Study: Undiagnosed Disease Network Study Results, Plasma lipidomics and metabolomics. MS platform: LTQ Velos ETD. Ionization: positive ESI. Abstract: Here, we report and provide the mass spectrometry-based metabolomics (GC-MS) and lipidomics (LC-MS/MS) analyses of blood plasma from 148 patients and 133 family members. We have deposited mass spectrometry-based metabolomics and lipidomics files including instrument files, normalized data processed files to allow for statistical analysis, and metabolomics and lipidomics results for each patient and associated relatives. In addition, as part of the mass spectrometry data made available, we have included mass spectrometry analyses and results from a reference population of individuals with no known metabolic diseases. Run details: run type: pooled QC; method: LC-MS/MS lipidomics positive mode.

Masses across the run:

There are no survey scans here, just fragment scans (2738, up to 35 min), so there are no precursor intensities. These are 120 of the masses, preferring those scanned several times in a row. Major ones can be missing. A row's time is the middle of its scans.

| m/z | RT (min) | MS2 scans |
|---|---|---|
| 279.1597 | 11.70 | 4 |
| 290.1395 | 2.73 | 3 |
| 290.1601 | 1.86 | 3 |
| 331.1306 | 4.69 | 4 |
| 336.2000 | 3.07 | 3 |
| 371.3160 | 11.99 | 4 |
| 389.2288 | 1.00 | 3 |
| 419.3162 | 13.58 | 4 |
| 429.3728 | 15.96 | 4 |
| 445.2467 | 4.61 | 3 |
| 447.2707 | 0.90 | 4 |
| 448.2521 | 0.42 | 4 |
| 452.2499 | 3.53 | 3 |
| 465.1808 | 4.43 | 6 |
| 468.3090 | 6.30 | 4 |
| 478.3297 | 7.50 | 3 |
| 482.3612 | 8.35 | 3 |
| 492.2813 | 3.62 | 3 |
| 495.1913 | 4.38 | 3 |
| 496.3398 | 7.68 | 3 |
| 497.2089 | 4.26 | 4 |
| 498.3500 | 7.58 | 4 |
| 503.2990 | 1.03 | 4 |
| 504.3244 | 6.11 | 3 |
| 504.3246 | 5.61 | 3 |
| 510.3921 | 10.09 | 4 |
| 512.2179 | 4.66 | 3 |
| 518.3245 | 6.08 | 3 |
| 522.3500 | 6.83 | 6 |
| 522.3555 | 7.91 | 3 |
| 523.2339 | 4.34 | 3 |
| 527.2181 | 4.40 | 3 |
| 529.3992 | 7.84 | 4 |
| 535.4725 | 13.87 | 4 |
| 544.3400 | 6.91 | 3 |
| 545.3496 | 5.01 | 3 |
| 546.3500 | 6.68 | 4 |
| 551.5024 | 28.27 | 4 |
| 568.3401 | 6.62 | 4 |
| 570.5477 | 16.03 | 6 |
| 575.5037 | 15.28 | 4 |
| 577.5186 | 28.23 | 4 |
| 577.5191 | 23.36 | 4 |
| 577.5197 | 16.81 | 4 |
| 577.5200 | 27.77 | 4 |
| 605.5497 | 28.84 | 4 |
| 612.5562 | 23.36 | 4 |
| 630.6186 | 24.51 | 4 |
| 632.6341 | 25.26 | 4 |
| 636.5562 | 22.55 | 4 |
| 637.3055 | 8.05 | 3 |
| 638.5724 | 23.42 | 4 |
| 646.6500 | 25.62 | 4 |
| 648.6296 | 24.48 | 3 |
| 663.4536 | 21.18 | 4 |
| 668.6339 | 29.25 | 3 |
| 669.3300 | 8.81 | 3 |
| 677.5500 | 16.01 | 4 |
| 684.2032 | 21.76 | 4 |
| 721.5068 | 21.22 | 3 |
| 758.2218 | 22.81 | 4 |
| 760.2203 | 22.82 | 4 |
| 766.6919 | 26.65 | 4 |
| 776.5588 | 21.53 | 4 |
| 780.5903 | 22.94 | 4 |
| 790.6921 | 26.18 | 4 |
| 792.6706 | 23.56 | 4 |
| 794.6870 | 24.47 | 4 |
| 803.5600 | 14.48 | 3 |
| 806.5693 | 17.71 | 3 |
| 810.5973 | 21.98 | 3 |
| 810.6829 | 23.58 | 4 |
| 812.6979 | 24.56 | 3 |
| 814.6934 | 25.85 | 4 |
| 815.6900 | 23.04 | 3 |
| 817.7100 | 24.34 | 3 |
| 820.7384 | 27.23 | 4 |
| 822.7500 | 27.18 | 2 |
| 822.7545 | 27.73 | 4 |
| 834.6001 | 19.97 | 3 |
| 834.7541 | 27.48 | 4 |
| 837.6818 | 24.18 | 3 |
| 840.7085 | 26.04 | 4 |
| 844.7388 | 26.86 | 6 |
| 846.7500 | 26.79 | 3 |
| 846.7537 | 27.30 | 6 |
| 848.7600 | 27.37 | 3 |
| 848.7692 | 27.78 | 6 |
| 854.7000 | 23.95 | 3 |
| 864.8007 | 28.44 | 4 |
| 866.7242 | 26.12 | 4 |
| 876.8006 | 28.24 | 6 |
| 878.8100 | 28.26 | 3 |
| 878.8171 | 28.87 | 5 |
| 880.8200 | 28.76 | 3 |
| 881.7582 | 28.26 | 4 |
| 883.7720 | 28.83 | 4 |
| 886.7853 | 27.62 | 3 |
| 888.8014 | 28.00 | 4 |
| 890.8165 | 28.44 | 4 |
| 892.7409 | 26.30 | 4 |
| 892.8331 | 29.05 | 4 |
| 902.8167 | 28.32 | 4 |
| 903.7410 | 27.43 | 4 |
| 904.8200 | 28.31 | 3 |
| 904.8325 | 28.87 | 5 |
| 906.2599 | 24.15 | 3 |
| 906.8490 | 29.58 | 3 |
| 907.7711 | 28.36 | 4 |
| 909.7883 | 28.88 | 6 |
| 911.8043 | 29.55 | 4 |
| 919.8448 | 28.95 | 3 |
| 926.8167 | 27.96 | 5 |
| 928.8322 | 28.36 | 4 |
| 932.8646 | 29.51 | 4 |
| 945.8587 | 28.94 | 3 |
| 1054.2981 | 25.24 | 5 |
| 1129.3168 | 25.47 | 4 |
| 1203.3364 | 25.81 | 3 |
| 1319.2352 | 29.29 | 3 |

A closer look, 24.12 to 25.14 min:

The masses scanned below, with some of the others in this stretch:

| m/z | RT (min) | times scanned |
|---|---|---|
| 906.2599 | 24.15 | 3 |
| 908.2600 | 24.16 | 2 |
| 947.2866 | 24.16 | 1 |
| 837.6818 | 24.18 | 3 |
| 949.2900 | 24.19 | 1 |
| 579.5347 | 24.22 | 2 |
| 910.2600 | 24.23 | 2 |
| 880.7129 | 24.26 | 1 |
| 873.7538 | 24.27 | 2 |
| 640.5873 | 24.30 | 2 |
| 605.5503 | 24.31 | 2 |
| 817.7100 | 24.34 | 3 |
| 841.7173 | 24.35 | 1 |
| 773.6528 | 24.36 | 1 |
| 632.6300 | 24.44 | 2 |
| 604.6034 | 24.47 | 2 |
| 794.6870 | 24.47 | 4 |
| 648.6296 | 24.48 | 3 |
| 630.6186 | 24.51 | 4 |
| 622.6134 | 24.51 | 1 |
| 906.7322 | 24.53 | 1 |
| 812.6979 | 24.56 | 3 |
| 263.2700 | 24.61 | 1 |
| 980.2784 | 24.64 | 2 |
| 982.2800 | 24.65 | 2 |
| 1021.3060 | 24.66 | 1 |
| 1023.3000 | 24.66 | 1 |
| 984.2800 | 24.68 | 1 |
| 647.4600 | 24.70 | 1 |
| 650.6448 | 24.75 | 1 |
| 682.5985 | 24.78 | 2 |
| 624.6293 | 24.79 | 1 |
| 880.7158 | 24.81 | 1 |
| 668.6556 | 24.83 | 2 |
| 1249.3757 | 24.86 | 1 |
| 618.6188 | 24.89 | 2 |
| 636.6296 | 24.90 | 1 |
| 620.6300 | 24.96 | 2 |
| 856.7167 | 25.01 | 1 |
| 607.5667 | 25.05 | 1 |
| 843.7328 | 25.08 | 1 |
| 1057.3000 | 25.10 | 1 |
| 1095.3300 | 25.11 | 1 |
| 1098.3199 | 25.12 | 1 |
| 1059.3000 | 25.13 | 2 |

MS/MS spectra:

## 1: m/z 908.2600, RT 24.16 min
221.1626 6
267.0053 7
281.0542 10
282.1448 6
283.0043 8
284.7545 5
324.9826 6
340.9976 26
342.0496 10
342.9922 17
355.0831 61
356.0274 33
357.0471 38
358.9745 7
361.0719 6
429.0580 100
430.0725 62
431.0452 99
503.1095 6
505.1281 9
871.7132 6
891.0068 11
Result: Likely siloxane background ion. A better scan would help confirm this. Confidence 0.93.

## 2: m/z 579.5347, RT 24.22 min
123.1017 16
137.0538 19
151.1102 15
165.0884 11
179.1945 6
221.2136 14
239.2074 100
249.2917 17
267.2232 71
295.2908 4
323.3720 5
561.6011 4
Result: Composition C37H71O4+; not identified further. A better scan would help confirm this.

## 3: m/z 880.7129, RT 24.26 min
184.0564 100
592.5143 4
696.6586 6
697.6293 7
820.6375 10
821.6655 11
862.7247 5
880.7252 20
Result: Tentative composition C52H99NO7P+. A better scan would help confirm this.

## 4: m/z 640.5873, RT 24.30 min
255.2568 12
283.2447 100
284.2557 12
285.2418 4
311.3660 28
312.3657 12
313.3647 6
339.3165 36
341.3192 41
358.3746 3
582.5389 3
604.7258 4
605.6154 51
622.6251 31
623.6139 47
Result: Tentative composition C39H78NO5+.

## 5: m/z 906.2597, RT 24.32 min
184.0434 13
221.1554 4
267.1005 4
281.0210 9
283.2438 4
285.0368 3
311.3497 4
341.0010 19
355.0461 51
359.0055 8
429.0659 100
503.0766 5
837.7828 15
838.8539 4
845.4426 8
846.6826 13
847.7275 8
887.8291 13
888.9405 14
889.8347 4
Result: Likely siloxane background ion. A better scan would help confirm this. Confidence 0.93.

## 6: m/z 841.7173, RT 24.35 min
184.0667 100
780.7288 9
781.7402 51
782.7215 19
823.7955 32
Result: Tentative composition C49H98N2O6P+. A better scan would help confirm this. Much of the strong signal is not assigned to this ion.

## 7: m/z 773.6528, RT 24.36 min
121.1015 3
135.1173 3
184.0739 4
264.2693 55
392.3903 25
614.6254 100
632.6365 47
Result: Likely the lipid PE-Cer 42:1;O2 (C44H89N2O6P, [M+H]+). Confidence 0.73.
Annotated peaks: 184.0739: C5H15NO4P+ | 264.2693: C18H34N+ | 392.3903: C26H50NO+ | 614.6254: C42H80NO+ | 632.6365: C42H82NO2+

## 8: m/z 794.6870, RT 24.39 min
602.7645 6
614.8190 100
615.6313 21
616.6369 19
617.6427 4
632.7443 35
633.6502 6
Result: Composition C48H92NO7+; not identified further. A better scan would help confirm this. Much of the strong signal is not assigned to this ion.

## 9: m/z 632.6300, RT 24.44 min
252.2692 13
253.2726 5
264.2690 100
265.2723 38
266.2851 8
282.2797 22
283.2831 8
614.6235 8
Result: Likely the lipid Cer 42:1;O2 (C42H83NO3, [M+H-H2O]+). Confidence 0.83.
Annotated peaks: 252.2692: C17H34N+ | 264.2690: C18H34N+ | 266.2851: C18H36N+ | 282.2797: C18H36NO+ | 614.6235: C42H80NO+ (H2O lost)

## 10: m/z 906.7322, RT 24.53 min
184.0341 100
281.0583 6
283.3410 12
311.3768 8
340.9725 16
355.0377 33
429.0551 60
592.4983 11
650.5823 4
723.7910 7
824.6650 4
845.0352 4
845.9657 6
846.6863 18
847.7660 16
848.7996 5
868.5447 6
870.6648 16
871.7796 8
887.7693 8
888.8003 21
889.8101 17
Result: Tentative composition C54H101NO7P+. A better scan would help confirm this.

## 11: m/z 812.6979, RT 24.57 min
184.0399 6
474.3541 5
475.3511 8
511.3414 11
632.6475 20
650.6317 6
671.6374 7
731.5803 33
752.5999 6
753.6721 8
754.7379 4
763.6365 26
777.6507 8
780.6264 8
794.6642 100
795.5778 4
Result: Composition C48H94NO8+; not identified further. A better scan would help confirm this. Confidence 0.98.
Annotated peaks: 184.0399: C11H6NO2+ | 671.6374: C45H83O3+ | 794.6642: C48H90O8+•

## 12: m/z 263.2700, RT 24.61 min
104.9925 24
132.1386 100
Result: Tentative composition C14H35N2O2+. Confidence 0.74.
Annotated peaks: 132.1386: C7H18NO+

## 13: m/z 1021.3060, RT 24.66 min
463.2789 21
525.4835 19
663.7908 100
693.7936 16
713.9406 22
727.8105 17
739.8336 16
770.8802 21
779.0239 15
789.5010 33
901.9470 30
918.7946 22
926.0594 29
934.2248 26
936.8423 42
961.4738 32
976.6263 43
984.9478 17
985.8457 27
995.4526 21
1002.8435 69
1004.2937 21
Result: Tentative composition C47H54N2NaO22+. Another ion of the same compound would help confirm this. Much of the strong signal is not assigned to this ion.

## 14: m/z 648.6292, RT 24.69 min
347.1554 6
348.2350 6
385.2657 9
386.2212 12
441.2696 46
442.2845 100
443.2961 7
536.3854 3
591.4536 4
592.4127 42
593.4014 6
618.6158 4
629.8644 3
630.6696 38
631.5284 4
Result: Tentative composition C42H82NO3+. A better scan would help confirm this.

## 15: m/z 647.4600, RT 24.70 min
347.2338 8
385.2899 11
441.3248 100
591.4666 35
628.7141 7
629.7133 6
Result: Composition C42H64O3P+; not identified further. A better scan would help confirm this.

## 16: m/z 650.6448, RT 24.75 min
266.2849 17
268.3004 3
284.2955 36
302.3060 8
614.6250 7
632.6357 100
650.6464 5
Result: Tentatively the lipid Cer 42:1;O2 (C42H83NO3, [M+H]+). Confidence 0.67.
Annotated peaks: 266.2849: C18H36N+ | 284.2955: C18H38NO+ | 302.3060: C18H40NO2+ | 614.6250: C42H80NO+ (2 H2O lost) | 632.6357: C42H82NO2+ (H2O lost) | 650.6464: precursor

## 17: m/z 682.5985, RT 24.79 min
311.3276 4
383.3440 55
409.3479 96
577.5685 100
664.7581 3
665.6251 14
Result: Tentative composition C41H80NO6+. A better scan would help confirm this. Much of the strong signal is not assigned to this ion.

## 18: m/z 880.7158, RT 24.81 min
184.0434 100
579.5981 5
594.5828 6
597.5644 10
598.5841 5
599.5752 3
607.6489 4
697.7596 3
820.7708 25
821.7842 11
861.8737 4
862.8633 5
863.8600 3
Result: Likely the lipid PC O-44:4 (C52H98NO7P, [M+H]+). A better scan would help confirm this. Confidence 0.81.
Annotated peaks: 594.5828: C38H76NO3+

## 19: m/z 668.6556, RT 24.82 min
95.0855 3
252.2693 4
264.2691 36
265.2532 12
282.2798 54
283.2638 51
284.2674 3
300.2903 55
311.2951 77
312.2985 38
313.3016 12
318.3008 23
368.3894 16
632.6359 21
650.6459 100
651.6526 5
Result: Likely the lipid Cer 42:0;O3 (C42H85NO4, [M+H]+). Confidence 0.75.
Annotated peaks: 252.2693: C17H34N+ | 264.2691: C18H34N+ | 265.2532: C18H33O+ | 282.2798: C18H36NO+ | 283.2638: C18H35O2+ | 300.2903: C18H38NO2+ | 311.2951: C20H39O2+ | 318.3008: C18H40NO3+ | 368.3894: C24H50NO+ | 632.6359: C42H82NO2+ (2 H2O lost) | 650.6459: C42H84NO3+ (H2O lost)

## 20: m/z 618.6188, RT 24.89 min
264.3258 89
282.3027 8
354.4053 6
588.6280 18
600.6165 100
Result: Composition C41H80NO2+; not identified further. A better scan would help confirm this. Much of the strong signal is not assigned to this ion.

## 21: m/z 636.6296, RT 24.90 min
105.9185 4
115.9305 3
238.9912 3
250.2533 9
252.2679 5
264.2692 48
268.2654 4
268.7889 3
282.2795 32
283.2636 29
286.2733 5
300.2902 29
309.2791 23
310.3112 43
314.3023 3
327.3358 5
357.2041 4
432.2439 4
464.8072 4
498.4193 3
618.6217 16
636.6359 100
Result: Fragments are those of a ceramide. Mass fits Cer 18:1;O2/23:0, C41H81NO3, as [M+H]+.
Annotated peaks: 250.2533: C17H32N+ | 252.2679: C17H34N+ | 264.2692: C18H34N+ | 282.2795: C18H36NO+ | 283.2636: C18H35O2+ | 286.2733: C17H36NO2+ | 300.2902: C18H38NO2+ | 309.2791: C20H37O2+ | 310.3112: C20H40NO+ | 618.6217: C41H80NO2+ (H2O lost) | 636.6359: precursor

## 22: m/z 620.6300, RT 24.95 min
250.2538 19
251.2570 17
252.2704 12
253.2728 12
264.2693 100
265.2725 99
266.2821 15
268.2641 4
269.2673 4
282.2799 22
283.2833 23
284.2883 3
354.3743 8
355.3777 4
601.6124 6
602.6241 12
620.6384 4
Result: Likely inorganic or metal-containing ion. A better scan would help confirm this. Confidence 0.78.

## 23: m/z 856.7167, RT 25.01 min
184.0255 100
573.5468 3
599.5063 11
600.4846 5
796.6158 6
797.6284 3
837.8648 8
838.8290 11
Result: Tentative composition C50H99NO7P+. A better scan would help confirm this.

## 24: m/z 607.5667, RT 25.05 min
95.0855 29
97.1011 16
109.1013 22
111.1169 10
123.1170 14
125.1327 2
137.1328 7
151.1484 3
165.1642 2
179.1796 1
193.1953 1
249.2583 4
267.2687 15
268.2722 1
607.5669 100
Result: Composition C39H75O4+; not identified further. Confidence 1.00. Likely class: Glycerolipids.
Annotated peaks: 95.0855: C7H11+ | 97.1011: C7H13+ | 109.1013: C8H13+ | 111.1169: C8H15+ | 123.1170: C9H15+ | 125.1327: C9H17+ | 137.1328: C10H17+ | 151.1484: C11H19+ | 165.1642: C12H21+ | 179.1796: C13H23+ | 249.2583: C18H33+ | 267.2687: C18H35O+ | 607.5669: precursor

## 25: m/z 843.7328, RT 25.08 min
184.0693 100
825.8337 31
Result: Tentative composition C49H100N2O6P+.

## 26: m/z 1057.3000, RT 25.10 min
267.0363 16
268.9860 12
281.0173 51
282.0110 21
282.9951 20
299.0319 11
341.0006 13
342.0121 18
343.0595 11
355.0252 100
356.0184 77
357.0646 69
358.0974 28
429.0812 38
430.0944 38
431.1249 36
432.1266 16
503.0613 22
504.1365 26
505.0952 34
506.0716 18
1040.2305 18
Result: Likely siloxane background ion. A better scan would help confirm this. Confidence 0.93.

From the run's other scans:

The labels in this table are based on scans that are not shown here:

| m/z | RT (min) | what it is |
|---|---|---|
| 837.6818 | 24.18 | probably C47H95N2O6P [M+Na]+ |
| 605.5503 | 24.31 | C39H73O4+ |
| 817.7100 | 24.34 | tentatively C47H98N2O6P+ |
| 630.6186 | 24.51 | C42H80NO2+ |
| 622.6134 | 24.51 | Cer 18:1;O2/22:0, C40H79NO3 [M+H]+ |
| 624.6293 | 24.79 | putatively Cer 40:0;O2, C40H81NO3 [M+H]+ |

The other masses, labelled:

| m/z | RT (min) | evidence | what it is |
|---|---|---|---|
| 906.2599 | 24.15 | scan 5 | probably a siloxane background ion |
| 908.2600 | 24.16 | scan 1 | probably a siloxane background ion |
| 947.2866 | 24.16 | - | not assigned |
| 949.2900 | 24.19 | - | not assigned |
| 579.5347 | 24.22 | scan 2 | probably C37H71O4+ |
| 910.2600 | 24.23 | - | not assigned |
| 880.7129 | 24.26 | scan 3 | tentatively C52H99NO7P+ |
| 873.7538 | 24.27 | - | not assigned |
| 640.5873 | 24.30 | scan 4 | tentatively C39H78NO5+ |
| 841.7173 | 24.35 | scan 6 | tentatively C49H98N2O6P+ (the spectrum may be mixed) |
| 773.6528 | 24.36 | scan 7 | likely PE-Cer 42:1;O2, C44H89N2O6P [M+H]+ |
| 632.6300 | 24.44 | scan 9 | likely Cer 42:1;O2, C42H83NO3 [M+H-H2O]+ |
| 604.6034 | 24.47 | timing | probably [M+H-H2O]+ of the molecule that gives 622.6134 (Cer 18:1;O2/22:0) |
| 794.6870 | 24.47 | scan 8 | probably C48H92NO7+ (the spectrum may be mixed) |
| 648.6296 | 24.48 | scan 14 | tentatively C42H82NO3+ |
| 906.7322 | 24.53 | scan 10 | tentatively C54H101NO7P+ |
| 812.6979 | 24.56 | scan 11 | probably C48H94NO8+ |
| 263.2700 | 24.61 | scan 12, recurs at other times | tentatively C14H35N2O2+ (perhaps background, or a peak's tail) |
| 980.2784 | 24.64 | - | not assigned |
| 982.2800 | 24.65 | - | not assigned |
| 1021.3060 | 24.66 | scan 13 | tentatively C47H54N2NaO22+ (the spectrum may be mixed) |
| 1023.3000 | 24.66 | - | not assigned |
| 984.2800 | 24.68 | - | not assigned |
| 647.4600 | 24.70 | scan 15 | probably C42H64O3P+ |
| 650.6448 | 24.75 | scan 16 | tentatively Cer 42:1;O2, C42H83NO3 [M+H]+ |
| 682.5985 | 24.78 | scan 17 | tentatively C41H80NO6+ (the spectrum may be mixed) |
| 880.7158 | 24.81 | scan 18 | likely PC O-44:4, C52H98NO7P [M+H]+ |
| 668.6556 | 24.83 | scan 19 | likely Cer 42:0;O3, C42H85NO4 [M+H]+ |
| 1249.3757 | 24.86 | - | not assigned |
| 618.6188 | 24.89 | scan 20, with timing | probably [M+H-H2O]+ of the molecule that gives 636.6296 (Cer 18:1;O2/23:0) |
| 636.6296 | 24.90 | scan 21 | Cer 18:1;O2/23:0, C41H81NO3 [M+H]+ |
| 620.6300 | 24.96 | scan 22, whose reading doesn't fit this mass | not assigned |
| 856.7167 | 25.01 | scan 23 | tentatively C50H99NO7P+ |
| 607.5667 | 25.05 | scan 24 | C39H75O4+ |
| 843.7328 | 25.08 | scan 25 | tentatively C49H100N2O6P+ |
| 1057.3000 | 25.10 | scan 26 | probably a siloxane background ion |
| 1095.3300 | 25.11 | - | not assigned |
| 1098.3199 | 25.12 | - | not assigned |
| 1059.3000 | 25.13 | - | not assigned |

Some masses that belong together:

- At 24.51 min, 2 masses probably come from one molecule, Cer 18:1;O2/22:0 (C40H79NO3): 622.6134 [M+H]+ and 604.6034 [M+H-H2O]+.
- At 24.90 min, 2 masses probably come from one molecule, Cer 18:1;O2/23:0 (C41H81NO3): 636.6296 [M+H]+ and 618.6188 [M+H-H2O]+.